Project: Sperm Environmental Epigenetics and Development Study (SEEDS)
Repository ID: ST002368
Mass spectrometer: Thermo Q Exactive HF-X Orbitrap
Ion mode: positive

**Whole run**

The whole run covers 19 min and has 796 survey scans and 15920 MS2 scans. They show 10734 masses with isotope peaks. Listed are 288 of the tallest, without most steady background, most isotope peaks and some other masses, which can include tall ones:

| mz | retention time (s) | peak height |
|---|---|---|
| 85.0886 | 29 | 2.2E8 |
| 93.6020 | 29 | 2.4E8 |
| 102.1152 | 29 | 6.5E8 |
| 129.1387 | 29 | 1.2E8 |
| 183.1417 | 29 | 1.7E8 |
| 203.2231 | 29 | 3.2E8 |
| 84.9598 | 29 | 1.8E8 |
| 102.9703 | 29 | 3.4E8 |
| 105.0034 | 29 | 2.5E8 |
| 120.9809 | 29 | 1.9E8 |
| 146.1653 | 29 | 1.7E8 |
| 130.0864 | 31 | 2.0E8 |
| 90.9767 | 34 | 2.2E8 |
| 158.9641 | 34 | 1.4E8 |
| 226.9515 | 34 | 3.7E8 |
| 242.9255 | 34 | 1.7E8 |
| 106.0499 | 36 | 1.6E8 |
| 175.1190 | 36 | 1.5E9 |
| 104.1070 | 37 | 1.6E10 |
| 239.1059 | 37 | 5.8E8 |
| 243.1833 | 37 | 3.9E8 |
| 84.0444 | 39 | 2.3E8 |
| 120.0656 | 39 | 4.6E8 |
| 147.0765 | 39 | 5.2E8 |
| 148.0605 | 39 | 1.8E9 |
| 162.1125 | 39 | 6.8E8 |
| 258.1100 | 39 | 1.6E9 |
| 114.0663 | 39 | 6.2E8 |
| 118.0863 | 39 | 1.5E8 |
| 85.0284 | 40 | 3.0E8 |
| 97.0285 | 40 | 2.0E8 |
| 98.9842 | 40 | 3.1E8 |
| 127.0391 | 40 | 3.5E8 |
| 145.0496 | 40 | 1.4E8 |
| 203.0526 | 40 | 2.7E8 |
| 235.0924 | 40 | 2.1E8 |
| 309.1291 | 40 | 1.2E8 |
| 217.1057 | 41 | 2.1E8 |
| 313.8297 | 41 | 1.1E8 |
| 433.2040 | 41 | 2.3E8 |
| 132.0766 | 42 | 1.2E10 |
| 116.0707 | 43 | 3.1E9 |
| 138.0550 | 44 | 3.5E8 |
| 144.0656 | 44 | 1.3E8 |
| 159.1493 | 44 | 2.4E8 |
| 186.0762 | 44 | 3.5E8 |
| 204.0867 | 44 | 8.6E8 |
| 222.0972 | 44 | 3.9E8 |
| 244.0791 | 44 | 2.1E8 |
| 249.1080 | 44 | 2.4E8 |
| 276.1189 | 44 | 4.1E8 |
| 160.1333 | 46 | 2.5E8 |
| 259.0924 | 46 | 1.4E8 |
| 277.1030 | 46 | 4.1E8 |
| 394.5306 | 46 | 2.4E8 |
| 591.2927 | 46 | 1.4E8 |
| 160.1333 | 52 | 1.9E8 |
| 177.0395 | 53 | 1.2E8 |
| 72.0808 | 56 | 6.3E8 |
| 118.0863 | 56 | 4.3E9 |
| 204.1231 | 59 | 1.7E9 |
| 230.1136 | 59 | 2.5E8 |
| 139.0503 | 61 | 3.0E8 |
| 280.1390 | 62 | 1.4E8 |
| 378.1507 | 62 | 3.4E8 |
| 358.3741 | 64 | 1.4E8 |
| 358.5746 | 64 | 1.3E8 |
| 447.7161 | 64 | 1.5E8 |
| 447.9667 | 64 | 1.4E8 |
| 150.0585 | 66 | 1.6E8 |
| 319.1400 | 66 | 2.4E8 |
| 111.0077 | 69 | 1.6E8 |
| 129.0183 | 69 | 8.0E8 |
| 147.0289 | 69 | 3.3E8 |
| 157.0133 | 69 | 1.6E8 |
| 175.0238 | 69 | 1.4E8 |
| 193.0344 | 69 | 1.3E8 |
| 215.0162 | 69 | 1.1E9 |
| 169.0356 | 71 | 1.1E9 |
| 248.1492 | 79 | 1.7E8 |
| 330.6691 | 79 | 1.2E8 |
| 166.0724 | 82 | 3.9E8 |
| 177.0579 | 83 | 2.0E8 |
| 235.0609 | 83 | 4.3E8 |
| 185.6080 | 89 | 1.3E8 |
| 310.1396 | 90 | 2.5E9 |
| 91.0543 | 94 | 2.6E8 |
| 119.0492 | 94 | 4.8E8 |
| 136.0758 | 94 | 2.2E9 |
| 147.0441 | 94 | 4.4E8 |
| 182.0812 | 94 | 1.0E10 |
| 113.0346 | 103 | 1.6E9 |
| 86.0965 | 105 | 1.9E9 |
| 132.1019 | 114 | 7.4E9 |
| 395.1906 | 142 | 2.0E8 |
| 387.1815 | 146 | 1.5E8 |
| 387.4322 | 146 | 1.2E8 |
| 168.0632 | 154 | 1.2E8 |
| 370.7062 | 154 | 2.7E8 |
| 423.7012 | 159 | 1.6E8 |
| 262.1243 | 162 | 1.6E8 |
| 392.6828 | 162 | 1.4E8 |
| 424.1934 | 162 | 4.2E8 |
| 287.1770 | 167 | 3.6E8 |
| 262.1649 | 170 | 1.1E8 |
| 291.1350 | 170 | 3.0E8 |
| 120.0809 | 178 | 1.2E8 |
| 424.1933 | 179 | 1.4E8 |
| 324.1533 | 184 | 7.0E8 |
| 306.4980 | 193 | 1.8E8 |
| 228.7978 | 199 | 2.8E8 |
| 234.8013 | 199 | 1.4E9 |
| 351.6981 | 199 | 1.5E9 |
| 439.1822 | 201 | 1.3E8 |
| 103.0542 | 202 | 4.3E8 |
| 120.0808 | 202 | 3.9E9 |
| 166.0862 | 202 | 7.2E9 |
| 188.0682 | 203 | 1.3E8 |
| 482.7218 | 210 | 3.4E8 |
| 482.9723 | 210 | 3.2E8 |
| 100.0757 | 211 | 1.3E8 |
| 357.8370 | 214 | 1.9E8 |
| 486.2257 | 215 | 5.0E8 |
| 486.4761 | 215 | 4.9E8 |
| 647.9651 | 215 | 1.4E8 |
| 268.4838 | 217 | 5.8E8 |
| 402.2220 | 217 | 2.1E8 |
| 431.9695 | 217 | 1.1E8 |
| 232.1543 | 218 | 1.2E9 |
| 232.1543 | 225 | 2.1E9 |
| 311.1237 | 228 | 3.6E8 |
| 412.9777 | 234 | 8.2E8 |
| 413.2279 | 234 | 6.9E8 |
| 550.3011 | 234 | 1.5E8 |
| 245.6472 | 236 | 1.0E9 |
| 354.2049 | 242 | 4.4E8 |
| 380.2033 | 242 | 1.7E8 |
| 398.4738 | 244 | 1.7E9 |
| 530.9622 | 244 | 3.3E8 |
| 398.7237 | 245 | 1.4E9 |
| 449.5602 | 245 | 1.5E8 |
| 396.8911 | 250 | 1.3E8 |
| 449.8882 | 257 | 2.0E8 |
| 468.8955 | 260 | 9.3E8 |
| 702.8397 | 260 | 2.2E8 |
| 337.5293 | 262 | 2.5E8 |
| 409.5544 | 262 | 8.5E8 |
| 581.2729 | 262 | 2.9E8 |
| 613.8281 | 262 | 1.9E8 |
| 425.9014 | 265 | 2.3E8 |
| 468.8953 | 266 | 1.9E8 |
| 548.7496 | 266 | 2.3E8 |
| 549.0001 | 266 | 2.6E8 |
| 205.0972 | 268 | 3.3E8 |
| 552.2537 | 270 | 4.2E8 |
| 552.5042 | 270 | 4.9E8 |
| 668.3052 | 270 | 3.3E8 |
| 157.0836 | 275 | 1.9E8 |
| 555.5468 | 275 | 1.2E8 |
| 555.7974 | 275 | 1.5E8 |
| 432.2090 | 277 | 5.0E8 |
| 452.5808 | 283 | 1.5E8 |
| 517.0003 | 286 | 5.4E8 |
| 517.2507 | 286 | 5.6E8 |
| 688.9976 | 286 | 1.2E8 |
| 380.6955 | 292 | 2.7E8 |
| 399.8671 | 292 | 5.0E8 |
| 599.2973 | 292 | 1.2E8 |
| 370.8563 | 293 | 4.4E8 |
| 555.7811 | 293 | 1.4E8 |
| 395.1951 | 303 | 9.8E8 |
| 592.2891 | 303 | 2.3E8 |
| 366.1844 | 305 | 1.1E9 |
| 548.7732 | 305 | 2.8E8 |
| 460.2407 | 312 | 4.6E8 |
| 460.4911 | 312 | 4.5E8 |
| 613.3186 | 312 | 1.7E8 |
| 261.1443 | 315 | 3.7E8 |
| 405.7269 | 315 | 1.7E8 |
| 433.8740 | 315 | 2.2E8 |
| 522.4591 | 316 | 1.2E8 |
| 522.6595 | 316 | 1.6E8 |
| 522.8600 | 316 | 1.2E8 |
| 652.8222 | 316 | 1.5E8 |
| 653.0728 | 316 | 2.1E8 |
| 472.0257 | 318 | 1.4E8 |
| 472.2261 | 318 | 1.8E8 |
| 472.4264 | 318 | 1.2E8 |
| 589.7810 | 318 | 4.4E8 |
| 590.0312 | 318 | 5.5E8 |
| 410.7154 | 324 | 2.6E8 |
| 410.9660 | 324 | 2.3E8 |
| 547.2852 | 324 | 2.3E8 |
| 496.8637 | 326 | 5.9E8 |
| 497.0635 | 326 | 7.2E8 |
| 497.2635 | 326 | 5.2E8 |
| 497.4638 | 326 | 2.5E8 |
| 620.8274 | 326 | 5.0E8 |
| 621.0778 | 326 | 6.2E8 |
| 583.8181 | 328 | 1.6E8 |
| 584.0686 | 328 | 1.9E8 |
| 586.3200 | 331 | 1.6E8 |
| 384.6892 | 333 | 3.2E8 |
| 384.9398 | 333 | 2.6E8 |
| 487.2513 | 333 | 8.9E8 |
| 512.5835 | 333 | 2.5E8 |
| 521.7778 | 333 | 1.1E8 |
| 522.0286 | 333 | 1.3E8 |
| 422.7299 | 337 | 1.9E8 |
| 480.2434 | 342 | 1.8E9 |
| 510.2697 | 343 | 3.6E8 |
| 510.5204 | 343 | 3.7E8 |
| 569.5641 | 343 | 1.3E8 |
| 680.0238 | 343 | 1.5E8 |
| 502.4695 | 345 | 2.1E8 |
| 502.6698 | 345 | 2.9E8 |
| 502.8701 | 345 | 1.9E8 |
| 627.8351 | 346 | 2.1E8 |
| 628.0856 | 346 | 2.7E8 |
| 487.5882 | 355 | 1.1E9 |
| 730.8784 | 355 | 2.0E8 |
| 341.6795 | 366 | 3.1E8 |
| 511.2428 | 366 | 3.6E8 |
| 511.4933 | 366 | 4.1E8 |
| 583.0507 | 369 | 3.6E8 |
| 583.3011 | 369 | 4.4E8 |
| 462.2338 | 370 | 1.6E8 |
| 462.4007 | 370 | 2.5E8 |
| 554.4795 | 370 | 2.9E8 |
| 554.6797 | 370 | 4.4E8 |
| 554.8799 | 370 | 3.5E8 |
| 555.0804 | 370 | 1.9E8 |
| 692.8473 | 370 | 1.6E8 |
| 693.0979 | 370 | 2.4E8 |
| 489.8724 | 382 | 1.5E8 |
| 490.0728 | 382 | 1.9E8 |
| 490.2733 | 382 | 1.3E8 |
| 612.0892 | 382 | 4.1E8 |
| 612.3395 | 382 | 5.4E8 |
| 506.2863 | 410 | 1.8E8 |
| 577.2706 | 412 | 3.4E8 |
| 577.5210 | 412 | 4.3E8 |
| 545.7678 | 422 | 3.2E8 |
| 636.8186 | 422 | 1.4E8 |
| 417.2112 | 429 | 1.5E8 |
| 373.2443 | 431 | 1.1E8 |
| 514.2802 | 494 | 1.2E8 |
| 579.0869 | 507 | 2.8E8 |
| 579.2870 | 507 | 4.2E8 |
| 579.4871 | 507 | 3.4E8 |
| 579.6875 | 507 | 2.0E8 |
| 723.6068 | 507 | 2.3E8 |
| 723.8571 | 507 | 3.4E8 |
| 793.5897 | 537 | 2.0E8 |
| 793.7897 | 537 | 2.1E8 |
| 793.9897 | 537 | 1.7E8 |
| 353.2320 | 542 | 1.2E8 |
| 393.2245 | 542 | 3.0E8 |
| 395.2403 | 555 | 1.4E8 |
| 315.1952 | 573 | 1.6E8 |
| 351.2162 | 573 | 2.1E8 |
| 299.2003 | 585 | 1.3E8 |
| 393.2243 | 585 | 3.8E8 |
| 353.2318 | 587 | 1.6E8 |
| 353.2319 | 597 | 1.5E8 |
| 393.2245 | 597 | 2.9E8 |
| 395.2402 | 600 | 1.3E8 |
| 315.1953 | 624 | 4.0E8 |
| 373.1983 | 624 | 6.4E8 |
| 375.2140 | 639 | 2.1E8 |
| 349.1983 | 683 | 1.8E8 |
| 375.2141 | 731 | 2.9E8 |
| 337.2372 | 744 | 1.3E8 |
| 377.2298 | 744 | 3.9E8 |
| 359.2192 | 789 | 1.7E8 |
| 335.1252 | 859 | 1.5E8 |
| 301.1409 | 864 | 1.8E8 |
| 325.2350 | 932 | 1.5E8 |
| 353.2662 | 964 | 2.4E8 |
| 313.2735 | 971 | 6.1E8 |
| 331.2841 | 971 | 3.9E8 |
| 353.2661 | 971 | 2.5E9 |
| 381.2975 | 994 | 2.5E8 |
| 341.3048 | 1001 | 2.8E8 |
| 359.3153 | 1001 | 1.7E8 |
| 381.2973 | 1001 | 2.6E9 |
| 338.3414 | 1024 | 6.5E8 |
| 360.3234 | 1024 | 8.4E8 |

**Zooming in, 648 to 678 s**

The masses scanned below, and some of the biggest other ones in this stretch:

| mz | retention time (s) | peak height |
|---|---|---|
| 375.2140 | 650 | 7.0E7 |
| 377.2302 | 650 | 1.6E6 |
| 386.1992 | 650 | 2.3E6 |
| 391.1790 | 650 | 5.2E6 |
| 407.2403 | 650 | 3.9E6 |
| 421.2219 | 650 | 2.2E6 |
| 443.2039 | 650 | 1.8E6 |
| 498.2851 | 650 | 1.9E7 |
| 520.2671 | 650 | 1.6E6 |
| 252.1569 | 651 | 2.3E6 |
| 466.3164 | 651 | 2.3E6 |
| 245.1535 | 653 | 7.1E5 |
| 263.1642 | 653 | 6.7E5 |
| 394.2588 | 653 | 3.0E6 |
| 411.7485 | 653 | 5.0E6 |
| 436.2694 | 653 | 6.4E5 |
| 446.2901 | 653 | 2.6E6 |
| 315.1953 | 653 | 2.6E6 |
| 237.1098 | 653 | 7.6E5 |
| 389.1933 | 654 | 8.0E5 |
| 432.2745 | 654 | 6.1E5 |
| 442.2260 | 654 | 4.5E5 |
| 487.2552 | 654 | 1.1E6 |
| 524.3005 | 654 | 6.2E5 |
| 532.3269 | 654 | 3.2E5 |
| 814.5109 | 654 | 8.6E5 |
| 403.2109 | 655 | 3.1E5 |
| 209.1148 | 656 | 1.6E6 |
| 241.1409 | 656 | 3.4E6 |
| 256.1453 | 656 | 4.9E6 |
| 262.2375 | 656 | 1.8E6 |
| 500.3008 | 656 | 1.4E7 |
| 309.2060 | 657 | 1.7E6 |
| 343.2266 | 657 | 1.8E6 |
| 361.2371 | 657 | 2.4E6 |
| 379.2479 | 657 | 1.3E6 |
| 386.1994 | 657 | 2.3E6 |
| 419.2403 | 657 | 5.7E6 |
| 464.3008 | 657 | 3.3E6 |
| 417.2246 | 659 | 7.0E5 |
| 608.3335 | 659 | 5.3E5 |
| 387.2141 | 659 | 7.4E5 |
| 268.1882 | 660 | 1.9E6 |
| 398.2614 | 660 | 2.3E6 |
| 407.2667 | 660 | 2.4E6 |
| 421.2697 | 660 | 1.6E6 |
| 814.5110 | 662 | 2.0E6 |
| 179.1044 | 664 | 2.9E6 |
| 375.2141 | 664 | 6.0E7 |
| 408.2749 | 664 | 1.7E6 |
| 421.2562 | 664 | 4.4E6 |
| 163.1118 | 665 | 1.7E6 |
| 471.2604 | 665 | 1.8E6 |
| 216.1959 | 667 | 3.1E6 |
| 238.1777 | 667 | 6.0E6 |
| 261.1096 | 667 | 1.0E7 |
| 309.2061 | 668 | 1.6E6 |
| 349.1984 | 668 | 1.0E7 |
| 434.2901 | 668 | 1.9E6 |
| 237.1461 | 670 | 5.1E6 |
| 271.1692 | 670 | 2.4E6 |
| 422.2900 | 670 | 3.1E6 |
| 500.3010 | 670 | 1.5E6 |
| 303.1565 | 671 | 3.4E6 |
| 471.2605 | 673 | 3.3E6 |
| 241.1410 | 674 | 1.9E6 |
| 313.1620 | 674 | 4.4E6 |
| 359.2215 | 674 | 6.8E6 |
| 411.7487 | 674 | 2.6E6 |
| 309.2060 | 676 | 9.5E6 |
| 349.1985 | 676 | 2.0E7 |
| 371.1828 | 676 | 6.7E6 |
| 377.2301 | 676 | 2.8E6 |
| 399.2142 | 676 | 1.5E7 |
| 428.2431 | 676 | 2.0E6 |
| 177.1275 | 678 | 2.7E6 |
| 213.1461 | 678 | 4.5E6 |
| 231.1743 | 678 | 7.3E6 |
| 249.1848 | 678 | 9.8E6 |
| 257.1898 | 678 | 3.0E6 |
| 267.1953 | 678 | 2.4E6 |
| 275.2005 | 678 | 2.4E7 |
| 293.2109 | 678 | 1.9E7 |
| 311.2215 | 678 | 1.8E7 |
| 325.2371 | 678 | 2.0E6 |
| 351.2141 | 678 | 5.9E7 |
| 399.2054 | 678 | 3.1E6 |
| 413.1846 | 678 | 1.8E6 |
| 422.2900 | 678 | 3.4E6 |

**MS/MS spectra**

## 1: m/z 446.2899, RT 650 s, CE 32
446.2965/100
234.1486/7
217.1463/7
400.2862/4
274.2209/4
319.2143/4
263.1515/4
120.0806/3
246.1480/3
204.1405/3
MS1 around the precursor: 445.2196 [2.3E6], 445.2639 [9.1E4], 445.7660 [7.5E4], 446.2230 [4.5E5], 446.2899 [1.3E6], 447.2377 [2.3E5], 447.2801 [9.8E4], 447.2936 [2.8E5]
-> Tentative formulas, best first: C26H40NO5+ 0.84. If right, neutral C26H39NO5, [M+H]+. If C26H40NO5+: fragment formulas: 400.2862 C25H38NO3+, 234.1486 C14H20NO2+, 120.0806 C8H10N+.

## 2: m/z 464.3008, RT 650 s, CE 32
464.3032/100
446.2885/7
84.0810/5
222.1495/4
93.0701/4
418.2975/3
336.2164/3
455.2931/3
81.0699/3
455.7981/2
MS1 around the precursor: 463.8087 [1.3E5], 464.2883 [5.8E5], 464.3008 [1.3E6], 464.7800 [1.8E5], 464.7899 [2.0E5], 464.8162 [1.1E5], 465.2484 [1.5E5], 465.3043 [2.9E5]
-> Composition C26H42NO6+; not identified further. Estimated probability 0.99. The spectrum may be mixed.
Peaks: 81.0699 = C6H9+; 84.0810 = C5H10N+; 93.0701 = C7H9+; 222.1495 = C13H20NO2+; 336.2164 = C19H30NO4+; 464.3032 = precursor

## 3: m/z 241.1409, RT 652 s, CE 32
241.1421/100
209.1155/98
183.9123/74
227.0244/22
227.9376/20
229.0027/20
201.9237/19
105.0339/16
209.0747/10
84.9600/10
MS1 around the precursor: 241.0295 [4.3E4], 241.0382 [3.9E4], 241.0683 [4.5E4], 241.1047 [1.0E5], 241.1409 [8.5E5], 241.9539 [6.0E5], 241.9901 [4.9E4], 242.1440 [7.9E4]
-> Tentative composition C11H22NaO4+. This scan alone may not settle the call.

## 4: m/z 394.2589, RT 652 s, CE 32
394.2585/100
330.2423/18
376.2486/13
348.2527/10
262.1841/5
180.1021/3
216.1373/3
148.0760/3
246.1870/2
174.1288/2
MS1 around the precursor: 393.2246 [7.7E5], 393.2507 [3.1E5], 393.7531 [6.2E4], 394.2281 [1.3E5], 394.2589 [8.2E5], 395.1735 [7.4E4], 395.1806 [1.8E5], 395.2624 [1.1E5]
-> Composition C22H36NO5+; not identified further. Estimated probability 1.00.
Peaks: 148.0760 = C9H10NO+; 174.1288 = C12H16N+; 180.1021 = C10H14NO2+; 330.2423 = C21H32NO2+; 348.2527 = C21H34NO3+; 376.2486 = C22H34NO4+; 394.2585 = precursor

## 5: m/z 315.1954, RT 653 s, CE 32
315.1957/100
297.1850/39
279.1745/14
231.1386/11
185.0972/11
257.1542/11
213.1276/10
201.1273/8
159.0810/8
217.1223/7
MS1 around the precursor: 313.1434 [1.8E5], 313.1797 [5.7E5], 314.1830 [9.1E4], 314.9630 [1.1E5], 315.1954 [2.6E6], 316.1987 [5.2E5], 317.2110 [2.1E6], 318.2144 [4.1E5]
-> Composition C20H27O3+; not identified further. Estimated probability 1.00.
Peaks: 159.0810 = C11H11O+; 185.0972 = C13H13O+; 201.1273 = C14H17O+; 213.1276 = C15H17O+; 217.1223 = C14H17O2+; 231.1386 = C15H19O2+; 257.1542 = C17H21O2+; 279.1745 = C20H23O+; 297.1850 = C20H25O2+; 315.1957 = precursor

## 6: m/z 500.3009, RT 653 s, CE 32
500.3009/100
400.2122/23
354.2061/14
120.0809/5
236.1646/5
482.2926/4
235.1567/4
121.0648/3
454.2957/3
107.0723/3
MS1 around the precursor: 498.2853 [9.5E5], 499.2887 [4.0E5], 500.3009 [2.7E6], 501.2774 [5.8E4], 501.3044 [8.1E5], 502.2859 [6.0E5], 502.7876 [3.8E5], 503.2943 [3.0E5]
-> Composition C29H42NO6+; not identified further. Estimated probability 0.97. Likely class: Carboxylic acids and derivatives.
Peaks: 107.0723 = C7H9N+•; 120.0809 = C8H10N+; 121.0648 = C8H9O+; 235.1567 = C14H21NO2+•; 236.1646 = C14H22NO2+; 354.2061 = C22H28NO3+; 400.2122 = C23H30NO5+; 454.2957 = C28H40NO4+; 500.3009 = precursor

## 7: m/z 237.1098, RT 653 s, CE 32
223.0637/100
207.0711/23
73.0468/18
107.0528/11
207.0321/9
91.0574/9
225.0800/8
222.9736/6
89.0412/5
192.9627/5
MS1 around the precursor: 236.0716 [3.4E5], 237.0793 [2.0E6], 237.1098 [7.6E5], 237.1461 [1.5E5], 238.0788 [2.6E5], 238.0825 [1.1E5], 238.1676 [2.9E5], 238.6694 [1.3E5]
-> Reads as siloxane background ion. Estimated probability 0.95. The spectrum may be mixed.

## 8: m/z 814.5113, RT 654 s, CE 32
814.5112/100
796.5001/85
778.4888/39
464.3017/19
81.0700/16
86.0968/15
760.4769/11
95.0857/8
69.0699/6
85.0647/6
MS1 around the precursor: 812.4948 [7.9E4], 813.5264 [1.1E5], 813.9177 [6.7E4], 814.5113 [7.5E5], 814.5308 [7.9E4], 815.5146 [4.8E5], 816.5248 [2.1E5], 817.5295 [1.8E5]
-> Losses from the precursor: H2O to 796.5001, 2 H2O to 778.4888. By mass alone: 95.0857 C7H11+, 86.0968 C5H12N+, 85.0647 C5H9O+, 81.0700 C6H9+, 69.0699 C5H9+.

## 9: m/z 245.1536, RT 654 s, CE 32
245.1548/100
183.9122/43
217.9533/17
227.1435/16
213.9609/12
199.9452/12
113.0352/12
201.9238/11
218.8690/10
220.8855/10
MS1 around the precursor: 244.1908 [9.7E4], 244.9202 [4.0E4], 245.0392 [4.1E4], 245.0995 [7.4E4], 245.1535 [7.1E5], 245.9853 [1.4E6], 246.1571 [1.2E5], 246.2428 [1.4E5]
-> Losses from the precursor: H2O to 227.1435.

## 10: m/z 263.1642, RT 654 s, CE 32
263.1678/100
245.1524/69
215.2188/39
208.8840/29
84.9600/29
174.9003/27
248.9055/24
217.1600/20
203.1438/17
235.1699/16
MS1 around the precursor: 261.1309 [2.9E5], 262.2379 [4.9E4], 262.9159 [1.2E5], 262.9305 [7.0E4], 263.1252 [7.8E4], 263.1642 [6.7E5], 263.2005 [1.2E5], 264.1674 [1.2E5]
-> Losses from the precursor: CO to 235.1699, CH2O2 to 217.1600, C2H4O2 to 203.1438.

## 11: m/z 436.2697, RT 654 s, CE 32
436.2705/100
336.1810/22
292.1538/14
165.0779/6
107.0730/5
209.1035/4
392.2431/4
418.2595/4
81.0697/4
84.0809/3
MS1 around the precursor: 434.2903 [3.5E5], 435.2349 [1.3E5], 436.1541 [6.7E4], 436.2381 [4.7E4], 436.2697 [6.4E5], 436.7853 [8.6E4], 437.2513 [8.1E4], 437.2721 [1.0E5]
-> Tentative composition C24H38NO6+. Estimated probability 0.78.
Peaks: 81.0697 = C6H9+; 84.0809 = C5H10N+; 107.0730 = C7H9N+•; 165.0779 = C9H11NO2+•; 292.1538 = C16H22NO4+; 336.1810 = C18H26NO5+; 392.2431 = C22H34NO5+; 418.2595 = C24H36NO5+; 436.2705 = precursor

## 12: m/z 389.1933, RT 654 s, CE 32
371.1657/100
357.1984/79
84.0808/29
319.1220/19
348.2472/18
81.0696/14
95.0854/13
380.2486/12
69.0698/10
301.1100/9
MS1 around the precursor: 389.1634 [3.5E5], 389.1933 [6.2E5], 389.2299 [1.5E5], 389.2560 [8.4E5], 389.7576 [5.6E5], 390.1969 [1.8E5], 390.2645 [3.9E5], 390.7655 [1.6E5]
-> By mass alone: 95.0854 C7H11+, 84.0808 C5H10N+, 81.0696 C6H9+, 69.0698 C5H9+. The spectrum may be mixed.

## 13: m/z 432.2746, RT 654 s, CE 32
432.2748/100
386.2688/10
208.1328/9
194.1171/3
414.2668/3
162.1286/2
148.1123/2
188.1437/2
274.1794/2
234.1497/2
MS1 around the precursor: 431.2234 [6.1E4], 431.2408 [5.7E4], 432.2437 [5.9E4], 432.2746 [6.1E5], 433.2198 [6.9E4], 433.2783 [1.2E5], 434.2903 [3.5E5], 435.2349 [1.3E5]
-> Tentative composition C25H38NO5+. Estimated probability 0.83.
Peaks: 148.1123 = C10H14N+; 162.1286 = C11H16N+; 188.1437 = C13H18N+; 194.1171 = C11H16NO2+; 208.1328 = C12H18NO2+; 234.1497 = C14H20NO2+; 274.1794 = C17H24NO2+; 386.2688 = C24H36NO3+; 432.2748 = precursor

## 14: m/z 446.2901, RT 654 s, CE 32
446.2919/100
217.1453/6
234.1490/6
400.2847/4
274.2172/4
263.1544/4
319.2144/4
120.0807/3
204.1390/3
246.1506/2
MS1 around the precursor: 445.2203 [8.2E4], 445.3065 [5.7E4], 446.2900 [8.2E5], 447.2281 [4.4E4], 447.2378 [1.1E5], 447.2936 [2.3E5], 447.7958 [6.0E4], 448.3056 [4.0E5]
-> Composition C26H40NO5+; not identified further. Estimated probability 0.91.
Peaks: 120.0807 = C8H10N+; 204.1390 = C13H18NO+; 234.1490 = C14H20NO2+; 274.2172 = C18H28NO+; 319.2144 = C19H29NO3+•; 400.2847 = C25H38NO3+; 446.2919 = precursor

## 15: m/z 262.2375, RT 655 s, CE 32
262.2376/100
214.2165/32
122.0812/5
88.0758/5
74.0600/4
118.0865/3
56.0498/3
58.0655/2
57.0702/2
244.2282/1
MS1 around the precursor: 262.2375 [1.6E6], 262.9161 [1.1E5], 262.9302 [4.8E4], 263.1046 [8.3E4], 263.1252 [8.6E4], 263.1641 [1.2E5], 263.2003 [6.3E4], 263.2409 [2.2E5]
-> Composition C14H32NO3+; not identified further. Estimated probability 0.98.
Peaks: 56.0498 = C3H6N+; 57.0702 = C4H9+; 58.0655 = C3H8N+; 74.0600 = C3H8NO+; 88.0758 = C4H10NO+; 118.0865 = C5H12NO2+; 122.0812 = C4H12NO3+; 214.2165 = C13H28NO+; 262.2376 = precursor

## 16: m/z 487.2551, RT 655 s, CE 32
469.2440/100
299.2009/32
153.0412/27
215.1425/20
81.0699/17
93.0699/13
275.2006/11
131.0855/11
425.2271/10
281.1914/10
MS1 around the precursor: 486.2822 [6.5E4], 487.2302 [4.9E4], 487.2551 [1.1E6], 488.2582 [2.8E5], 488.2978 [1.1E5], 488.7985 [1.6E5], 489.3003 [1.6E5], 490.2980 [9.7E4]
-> Tentative composition C25H35N4O6+. Estimated probability 0.77.
Peaks: 81.0699 = C6H9+; 93.0699 = C7H9+; 131.0855 = C10H11+; 153.0412 = C5H5N4O2+; 215.1425 = C15H19O+; 275.2006 = C18H27O2+; 299.2009 = C20H27O2+; 469.2440 = C25H33N4O5+

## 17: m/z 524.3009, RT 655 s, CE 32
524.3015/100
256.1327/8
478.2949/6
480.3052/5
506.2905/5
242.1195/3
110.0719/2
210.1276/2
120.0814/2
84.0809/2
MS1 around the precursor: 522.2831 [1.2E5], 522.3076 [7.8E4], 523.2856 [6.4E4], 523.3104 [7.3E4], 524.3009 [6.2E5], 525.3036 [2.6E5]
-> Tentative composition C31H42NO6+. Estimated probability 0.59.
Peaks: 84.0809 = C5H10N+; 120.0814 = C8H10N+; 210.1276 = C15H16N+; 256.1327 = C16H18NO2+; 478.2949 = C30H40NO4+; 506.2905 = C31H40NO5+; 524.3015 = precursor

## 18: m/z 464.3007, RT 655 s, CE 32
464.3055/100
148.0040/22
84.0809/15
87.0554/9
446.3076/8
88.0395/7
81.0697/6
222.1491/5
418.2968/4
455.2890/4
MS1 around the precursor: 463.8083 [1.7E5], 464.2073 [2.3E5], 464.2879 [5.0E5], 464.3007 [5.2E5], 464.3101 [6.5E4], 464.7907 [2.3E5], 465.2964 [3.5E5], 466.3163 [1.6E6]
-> By mass alone: 88.0395 C3H6NO2+, 87.0554 C3H7N2O+, 84.0809 C5H10N+, 81.0697 C6H9+. The spectrum may be mixed.

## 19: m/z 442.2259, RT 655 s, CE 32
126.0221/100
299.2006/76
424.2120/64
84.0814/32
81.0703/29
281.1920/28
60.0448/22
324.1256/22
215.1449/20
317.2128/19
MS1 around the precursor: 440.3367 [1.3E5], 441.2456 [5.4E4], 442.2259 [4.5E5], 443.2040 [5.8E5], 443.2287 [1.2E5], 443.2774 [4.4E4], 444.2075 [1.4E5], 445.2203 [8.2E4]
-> Composition C22H36NO6S+; not identified further. Estimated probability 0.97.
Peaks: 60.0448 = C2H6NO+; 81.0703 = C6H9+; 84.0814 = C5H10N+; 126.0221 = C2H8NO3S+; 299.2006 = C20H27O2+; 324.1256 = C16H22NO4S+
Ranked candidates for C22H37NO7S [M+H-H2O]+: 18% CCCCCC(O)C=CC1C(O)CC(=O)C1CC=CCCCC(=O)NCCS(=O)(=O)O; 82% something else

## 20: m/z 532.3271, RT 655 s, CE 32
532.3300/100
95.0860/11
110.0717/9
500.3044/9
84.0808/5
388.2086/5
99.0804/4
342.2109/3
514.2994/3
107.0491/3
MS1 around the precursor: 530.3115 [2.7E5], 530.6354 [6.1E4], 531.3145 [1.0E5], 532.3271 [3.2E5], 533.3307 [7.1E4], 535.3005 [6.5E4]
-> By mass alone: 110.0717 C5H8N3+, 107.0491 C7H7O+, 99.0804 C6H11O+, 95.0860 C7H11+, 84.0808 C5H10N+.

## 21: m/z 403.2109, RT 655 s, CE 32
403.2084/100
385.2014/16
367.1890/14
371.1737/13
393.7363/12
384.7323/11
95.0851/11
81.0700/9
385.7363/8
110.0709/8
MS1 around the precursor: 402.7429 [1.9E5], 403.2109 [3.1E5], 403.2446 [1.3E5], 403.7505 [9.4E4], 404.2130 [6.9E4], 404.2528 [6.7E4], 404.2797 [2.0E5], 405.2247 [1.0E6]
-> Losses from the precursor: H2O to 385.2014, 2 H2O to 367.1890. By mass alone: 110.0709 C5H8N3+, 95.0851 C7H11+, 81.0700 C6H9+. The spectrum may be mixed.

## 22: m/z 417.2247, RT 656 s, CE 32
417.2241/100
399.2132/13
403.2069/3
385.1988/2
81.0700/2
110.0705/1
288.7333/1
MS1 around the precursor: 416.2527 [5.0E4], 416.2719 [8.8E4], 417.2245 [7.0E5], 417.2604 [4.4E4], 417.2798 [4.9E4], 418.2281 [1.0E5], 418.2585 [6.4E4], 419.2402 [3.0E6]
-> Ion C22H34NaO6+, likely [M+Na]+ of C22H34O6; structure open. Estimated probability 0.98.
Peaks: 81.0700 = C6H9+; 385.1988 = C21H30NaO5+; 399.2132 = C22H32NaO5+; 417.2241 = precursor

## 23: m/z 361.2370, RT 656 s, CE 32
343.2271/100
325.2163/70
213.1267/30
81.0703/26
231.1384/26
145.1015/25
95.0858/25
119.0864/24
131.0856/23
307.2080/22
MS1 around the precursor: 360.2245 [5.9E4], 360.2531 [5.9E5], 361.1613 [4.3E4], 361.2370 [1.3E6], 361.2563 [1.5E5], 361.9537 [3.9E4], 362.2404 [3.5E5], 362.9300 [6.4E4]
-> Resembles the [M+H-H2O]+ spectrum of Prostaglandin A1 (CCCCCC(O)C=CC1C=CC(=O)C1CCCCCCC(=O)O, m/z 319.2268); the precursor differs by +C2H2O. (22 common, 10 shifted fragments) Ion formula C22H33O4+. The link is tentative.
Peaks: 81.0703 = C6H9+; 95.0858 = C7H11+; 119.0864 = C9H11+; 131.0856 = C10H11+; 145.1015 = C11H13+; 213.1267 = C15H17O+; 231.1384 = C15H19O2+; 325.2163 = C22H29O2+; 343.2271 = C22H31O3+

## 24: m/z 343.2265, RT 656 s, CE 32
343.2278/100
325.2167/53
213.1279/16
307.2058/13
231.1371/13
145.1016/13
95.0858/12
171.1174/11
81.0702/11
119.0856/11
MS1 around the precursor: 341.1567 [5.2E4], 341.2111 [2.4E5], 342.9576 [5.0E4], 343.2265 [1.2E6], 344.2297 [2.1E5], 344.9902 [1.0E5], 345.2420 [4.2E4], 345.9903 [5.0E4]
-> Elutes with scan 23, whose fragments include this mass, so it may be a piece formed before the scan. Going by this scan only: Composition C22H31O3+; not identified further. Estimated probability 1.00.
Peaks: 81.0702 = C6H9+; 95.0858 = C7H11+; 119.0856 = C9H11+; 145.1016 = C11H13+; 171.1174 = C13H15+; 213.1279 = C15H17O+; 307.2058 = C22H27O+; 325.2167 = C22H29O2+; 343.2278 = precursor

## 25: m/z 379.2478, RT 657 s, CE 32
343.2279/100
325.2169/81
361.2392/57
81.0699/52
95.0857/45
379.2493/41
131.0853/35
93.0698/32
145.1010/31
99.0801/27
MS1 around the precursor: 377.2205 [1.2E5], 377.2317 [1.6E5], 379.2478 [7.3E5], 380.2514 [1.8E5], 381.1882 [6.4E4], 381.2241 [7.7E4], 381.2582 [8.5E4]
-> Composition C22H35O5+; not identified further. Estimated probability 0.99.
Peaks: 81.0699 = C6H9+; 93.0698 = C7H9+; 95.0857 = C7H11+; 99.0801 = C6H11O+; 131.0853 = C10H11+; 145.1010 = C11H13+; 325.2169 = C22H29O2+; 343.2279 = C22H31O3+; 379.2493 = precursor

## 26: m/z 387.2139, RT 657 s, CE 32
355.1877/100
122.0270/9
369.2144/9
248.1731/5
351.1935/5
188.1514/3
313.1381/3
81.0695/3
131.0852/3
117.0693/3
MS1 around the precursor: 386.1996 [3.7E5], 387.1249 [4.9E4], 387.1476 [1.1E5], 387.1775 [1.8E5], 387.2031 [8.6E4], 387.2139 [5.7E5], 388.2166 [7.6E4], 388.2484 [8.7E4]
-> Composition C21H32NaO5+; not identified further. This ion alone may not settle the call. Estimated probability 0.93.
Peaks: 355.1877 = C20H28NaO4+

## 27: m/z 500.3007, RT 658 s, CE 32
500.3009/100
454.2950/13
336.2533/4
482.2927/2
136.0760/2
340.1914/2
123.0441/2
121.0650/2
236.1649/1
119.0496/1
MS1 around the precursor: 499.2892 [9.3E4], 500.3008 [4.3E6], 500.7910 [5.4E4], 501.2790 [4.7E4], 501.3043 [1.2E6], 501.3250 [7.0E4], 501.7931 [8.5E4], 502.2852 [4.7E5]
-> Composition C29H42NO6+; not identified further. Estimated probability 0.99.
Peaks: 119.0496 = C8H7O+; 121.0650 = C8H9O+; 123.0441 = C7H7O2+; 136.0760 = C8H10NO+; 236.1649 = C14H22NO2+; 336.2533 = C20H34NO3+; 340.1914 = C21H26NO3+; 454.2950 = C28H40NO4+; 500.3009 = precursor

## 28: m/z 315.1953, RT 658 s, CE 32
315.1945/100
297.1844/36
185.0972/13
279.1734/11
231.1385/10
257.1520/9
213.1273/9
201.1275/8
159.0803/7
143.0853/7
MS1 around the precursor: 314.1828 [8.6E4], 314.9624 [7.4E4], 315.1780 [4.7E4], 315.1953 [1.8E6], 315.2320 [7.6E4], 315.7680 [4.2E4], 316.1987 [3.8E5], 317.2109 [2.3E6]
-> Composition C20H27O3+; not identified further. Estimated probability 1.00.
Peaks: 143.0853 = C11H11+; 159.0803 = C11H11O+; 185.0972 = C13H13O+; 201.1275 = C14H17O+; 213.1273 = C15H17O+; 231.1385 = C15H19O2+; 297.1844 = C20H25O2+; 315.1945 = precursor
Ranked candidates for C20H28O4 [M+H-H2O]+: 15% PGB3 (LMFA03010141), CCC=CCC(O)C=CC1=C(CC=CCCCC(=O)O)C(=O)CC1; 85% something else

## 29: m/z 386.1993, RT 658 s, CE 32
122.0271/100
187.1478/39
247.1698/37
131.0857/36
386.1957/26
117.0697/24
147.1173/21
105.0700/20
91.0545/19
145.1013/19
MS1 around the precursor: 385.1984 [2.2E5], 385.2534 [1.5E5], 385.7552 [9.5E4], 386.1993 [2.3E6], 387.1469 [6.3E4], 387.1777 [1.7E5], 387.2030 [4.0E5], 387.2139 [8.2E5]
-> Ion C19H32NO5S+, likely [M+H]+ of C19H31NO5S; structure open. Estimated probability 0.81.
Peaks: 91.0545 = C7H7+; 105.0700 = C8H9+; 117.0697 = C9H9+; 122.0271 = C3H8NO2S+; 131.0857 = C10H11+; 145.1013 = C11H13+; 147.1173 = C11H15+; 187.1478 = C14H19+; 247.1698 = C16H23O2+; 386.1957 = precursor
Ranked candidates for C19H31NO5S [M+H]+: 13% CC1CCCC=CC2CCCC2C(O)C(SCC(N)C(=O)O)CC(=O)O1 (in silico); 87% something else

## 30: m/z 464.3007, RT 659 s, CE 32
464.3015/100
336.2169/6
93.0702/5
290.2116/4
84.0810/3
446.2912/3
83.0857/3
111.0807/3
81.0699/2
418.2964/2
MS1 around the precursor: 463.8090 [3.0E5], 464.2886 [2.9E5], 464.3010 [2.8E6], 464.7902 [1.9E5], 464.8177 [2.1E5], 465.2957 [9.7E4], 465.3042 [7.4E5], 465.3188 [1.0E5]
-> Composition C26H42NO6+; not identified further. Estimated probability 0.97.
Peaks: 81.0699 = C6H9+; 83.0857 = C6H11+; 84.0810 = C5H10N+; 93.0702 = C7H9+; 111.0807 = C7H11O+; 290.2116 = C18H28NO2+; 336.2169 = C19H30NO4+; 418.2964 = C25H40NO4+; 446.2912 = C26H40NO5+; 464.3015 = precursor

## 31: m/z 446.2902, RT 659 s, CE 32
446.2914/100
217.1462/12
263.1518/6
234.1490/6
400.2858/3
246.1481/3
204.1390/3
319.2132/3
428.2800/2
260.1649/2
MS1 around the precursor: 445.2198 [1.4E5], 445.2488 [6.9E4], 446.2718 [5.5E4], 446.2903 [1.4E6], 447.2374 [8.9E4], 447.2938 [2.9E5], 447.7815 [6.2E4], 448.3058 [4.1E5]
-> Composition C26H40NO5+; not identified further. Estimated probability 0.91.
Peaks: 204.1390 = C13H18NO+; 217.1462 = C14H19NO+•; 234.1490 = C14H20NO2+; 246.1481 = C15H20NO2+; 260.1649 = C16H22NO2+; 263.1518 = C15H21NO3+•; 400.2858 = C25H38NO3+; 428.2800 = C26H38NO4+; 446.2914 = precursor

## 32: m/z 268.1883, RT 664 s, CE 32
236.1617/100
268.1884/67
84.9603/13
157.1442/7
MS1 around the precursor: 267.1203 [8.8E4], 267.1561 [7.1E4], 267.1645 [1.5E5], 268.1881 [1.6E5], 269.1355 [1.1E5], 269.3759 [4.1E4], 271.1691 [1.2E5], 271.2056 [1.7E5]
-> Tentative composition C13H27NNaO3+. This scan alone may not settle the call. Estimated probability 0.82.
Peaks: 236.1617 = C12H23NNaO2+; 268.1884 = precursor

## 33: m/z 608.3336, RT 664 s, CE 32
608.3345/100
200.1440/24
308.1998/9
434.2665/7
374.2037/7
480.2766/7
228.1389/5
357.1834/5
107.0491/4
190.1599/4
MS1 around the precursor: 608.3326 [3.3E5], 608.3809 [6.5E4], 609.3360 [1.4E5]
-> By mass alone: 107.0491 C7H7O+.

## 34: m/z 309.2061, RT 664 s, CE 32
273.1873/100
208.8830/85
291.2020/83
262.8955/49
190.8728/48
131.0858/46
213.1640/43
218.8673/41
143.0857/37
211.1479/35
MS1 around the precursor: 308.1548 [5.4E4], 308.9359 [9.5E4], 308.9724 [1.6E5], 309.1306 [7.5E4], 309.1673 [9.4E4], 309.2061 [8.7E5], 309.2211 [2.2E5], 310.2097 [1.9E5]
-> Tentative composition C18H29O4+.

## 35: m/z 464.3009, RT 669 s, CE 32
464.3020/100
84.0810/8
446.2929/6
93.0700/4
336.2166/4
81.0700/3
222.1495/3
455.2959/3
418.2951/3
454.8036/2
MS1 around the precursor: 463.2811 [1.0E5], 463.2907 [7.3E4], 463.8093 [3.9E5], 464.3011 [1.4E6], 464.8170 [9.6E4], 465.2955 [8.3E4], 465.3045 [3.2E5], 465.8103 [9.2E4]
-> Composition C26H42NO6+; not identified further. Estimated probability 0.99.
Peaks: 81.0700 = C6H9+; 84.0810 = C5H10N+; 93.0700 = C7H9+; 222.1495 = C13H20NO2+; 336.2166 = C19H30NO4+; 418.2951 = C25H40NO4+; 464.3020 = precursor

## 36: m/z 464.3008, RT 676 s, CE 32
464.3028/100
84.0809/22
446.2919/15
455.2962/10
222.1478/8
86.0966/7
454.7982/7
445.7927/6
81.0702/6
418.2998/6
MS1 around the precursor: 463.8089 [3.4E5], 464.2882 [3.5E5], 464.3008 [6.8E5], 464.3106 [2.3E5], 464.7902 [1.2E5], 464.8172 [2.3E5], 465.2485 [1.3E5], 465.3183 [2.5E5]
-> Tentative composition C26H42NO6+. This scan alone may not settle the call. Estimated probability 0.80. The spectrum may be mixed.
Peaks: 81.0702 = C6H9+; 84.0809 = C5H10N+; 86.0966 = C5H12N+; 446.2919 = C26H40NO5+; 464.3028 = precursor

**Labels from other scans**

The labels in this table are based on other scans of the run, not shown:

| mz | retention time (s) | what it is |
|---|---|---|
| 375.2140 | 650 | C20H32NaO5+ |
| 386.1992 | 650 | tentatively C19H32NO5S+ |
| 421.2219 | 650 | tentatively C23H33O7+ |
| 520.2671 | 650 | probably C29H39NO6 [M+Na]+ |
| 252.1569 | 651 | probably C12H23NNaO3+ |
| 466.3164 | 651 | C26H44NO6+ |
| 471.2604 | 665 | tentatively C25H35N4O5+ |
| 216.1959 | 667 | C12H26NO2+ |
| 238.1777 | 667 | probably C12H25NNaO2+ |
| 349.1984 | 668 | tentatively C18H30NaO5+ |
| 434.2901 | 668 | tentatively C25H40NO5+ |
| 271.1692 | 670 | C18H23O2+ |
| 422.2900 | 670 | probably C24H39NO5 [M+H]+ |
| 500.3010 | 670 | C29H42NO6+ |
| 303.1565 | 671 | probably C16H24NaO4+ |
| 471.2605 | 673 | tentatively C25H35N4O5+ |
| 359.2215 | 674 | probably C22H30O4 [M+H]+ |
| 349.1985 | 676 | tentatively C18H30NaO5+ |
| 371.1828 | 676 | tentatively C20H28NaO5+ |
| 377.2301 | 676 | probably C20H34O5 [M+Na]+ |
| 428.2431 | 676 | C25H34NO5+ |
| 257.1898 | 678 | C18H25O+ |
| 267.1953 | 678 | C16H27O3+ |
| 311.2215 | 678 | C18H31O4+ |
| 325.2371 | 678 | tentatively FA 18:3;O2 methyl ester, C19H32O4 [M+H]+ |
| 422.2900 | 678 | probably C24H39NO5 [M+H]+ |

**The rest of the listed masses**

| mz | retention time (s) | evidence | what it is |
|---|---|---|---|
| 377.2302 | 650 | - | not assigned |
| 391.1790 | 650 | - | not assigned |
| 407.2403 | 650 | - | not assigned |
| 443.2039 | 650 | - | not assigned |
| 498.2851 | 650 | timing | probably [M+H]+ of the molecule that gives 520.2671 (C29H39NO6) |
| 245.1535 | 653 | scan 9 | not assigned |
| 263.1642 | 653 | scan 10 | not assigned |
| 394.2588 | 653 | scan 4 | C22H36NO5+ |
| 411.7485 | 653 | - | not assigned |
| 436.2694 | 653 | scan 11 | tentatively C24H38NO6+ |
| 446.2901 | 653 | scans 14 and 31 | C26H40NO5+ |
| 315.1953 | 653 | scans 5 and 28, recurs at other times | C20H27O3+ (perhaps background, or a peak's tail) |
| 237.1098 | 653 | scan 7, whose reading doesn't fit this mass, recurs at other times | not assigned (perhaps background, or a peak's tail) |
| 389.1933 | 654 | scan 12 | not assigned |
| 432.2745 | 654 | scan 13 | tentatively C25H38NO5+ |
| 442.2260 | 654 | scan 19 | C22H36NO6S+ |
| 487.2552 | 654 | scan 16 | tentatively C25H35N4O6+ |
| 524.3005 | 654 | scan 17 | tentatively C31H42NO6+ |
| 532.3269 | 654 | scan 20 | not assigned |
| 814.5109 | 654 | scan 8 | not assigned |
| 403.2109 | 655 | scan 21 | not assigned |
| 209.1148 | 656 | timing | probably an in-source fragment of the molecule that gives 241.1409 (tentatively C11H22NaO4+) |
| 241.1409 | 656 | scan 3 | tentatively C11H22NaO4+ |
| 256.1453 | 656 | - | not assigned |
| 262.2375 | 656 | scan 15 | C14H32NO3+ |
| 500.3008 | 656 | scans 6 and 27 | C29H42NO6+ |
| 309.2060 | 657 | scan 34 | tentatively C18H29O4+ |
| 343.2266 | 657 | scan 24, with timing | probably [M+H-2H2O]+ of the molecule that gives 379.2479 (C22H34O5) |
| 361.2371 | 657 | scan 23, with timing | probably [M+H-H2O]+ of the molecule that gives 379.2479 (C22H34O5) |
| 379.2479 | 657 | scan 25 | C22H35O5+, which with 361.2371 and 343.2266 fits [M+H]+ of C22H34O5 |
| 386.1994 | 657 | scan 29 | probably C19H31NO5S [M+H]+ |
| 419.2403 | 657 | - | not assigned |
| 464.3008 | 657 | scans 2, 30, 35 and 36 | C26H42NO6+ (the spectrum may be mixed) |
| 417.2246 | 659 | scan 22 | probably C22H34O6 [M+Na]+ |
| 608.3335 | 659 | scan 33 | not assigned |
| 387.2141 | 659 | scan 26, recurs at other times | probably C21H32NaO5+ (perhaps background, or a peak's tail) |
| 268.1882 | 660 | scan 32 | tentatively C13H27NNaO3+ |
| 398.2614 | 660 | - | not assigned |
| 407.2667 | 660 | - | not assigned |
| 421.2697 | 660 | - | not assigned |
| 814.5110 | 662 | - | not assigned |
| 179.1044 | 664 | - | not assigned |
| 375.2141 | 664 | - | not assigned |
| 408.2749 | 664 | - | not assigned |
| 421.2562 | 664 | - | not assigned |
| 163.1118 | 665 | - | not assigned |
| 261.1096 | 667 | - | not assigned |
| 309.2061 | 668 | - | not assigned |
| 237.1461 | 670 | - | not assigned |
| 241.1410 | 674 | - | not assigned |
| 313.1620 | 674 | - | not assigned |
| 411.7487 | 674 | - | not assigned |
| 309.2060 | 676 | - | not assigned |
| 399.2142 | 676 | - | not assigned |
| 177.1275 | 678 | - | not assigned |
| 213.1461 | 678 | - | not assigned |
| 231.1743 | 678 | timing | probably [M+H-2H2O]+ of the molecule that gives 267.1953 (C16H26O3) |
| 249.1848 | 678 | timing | probably [M+H-H2O]+ of the molecule that gives 267.1953 (C16H26O3) |
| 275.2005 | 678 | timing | probably [M+H-2H2O]+ of the molecule that gives 311.2215 (C18H30O4) |
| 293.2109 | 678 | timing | probably [M+H-H2O]+ of the molecule that gives 311.2215 (C18H30O4) |
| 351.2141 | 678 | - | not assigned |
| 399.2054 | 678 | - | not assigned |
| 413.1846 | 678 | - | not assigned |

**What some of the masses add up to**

- At 650 s, 2 masses probably come from one molecule, C29H39NO6: 520.2671 [M+Na]+ and 498.2851 [M+H]+.
- At 657 s, 3 masses probably come from one molecule, C22H34O5: 379.2479 [M+H]+, 361.2371 [M+H-H2O]+ and 343.2266 [M+H-2H2O]+.
- At 678 s, 3 masses probably come from one molecule, C18H30O4: 311.2215 [M+H]+, 293.2109 [M+H-H2O]+ and 275.2005 [M+H-2H2O]+.
- At 678 s, 3 masses probably come from one molecule, C16H26O3: 267.1953 [M+H]+, 249.1848 [M+H-H2O]+ and 231.1743 [M+H-2H2O]+.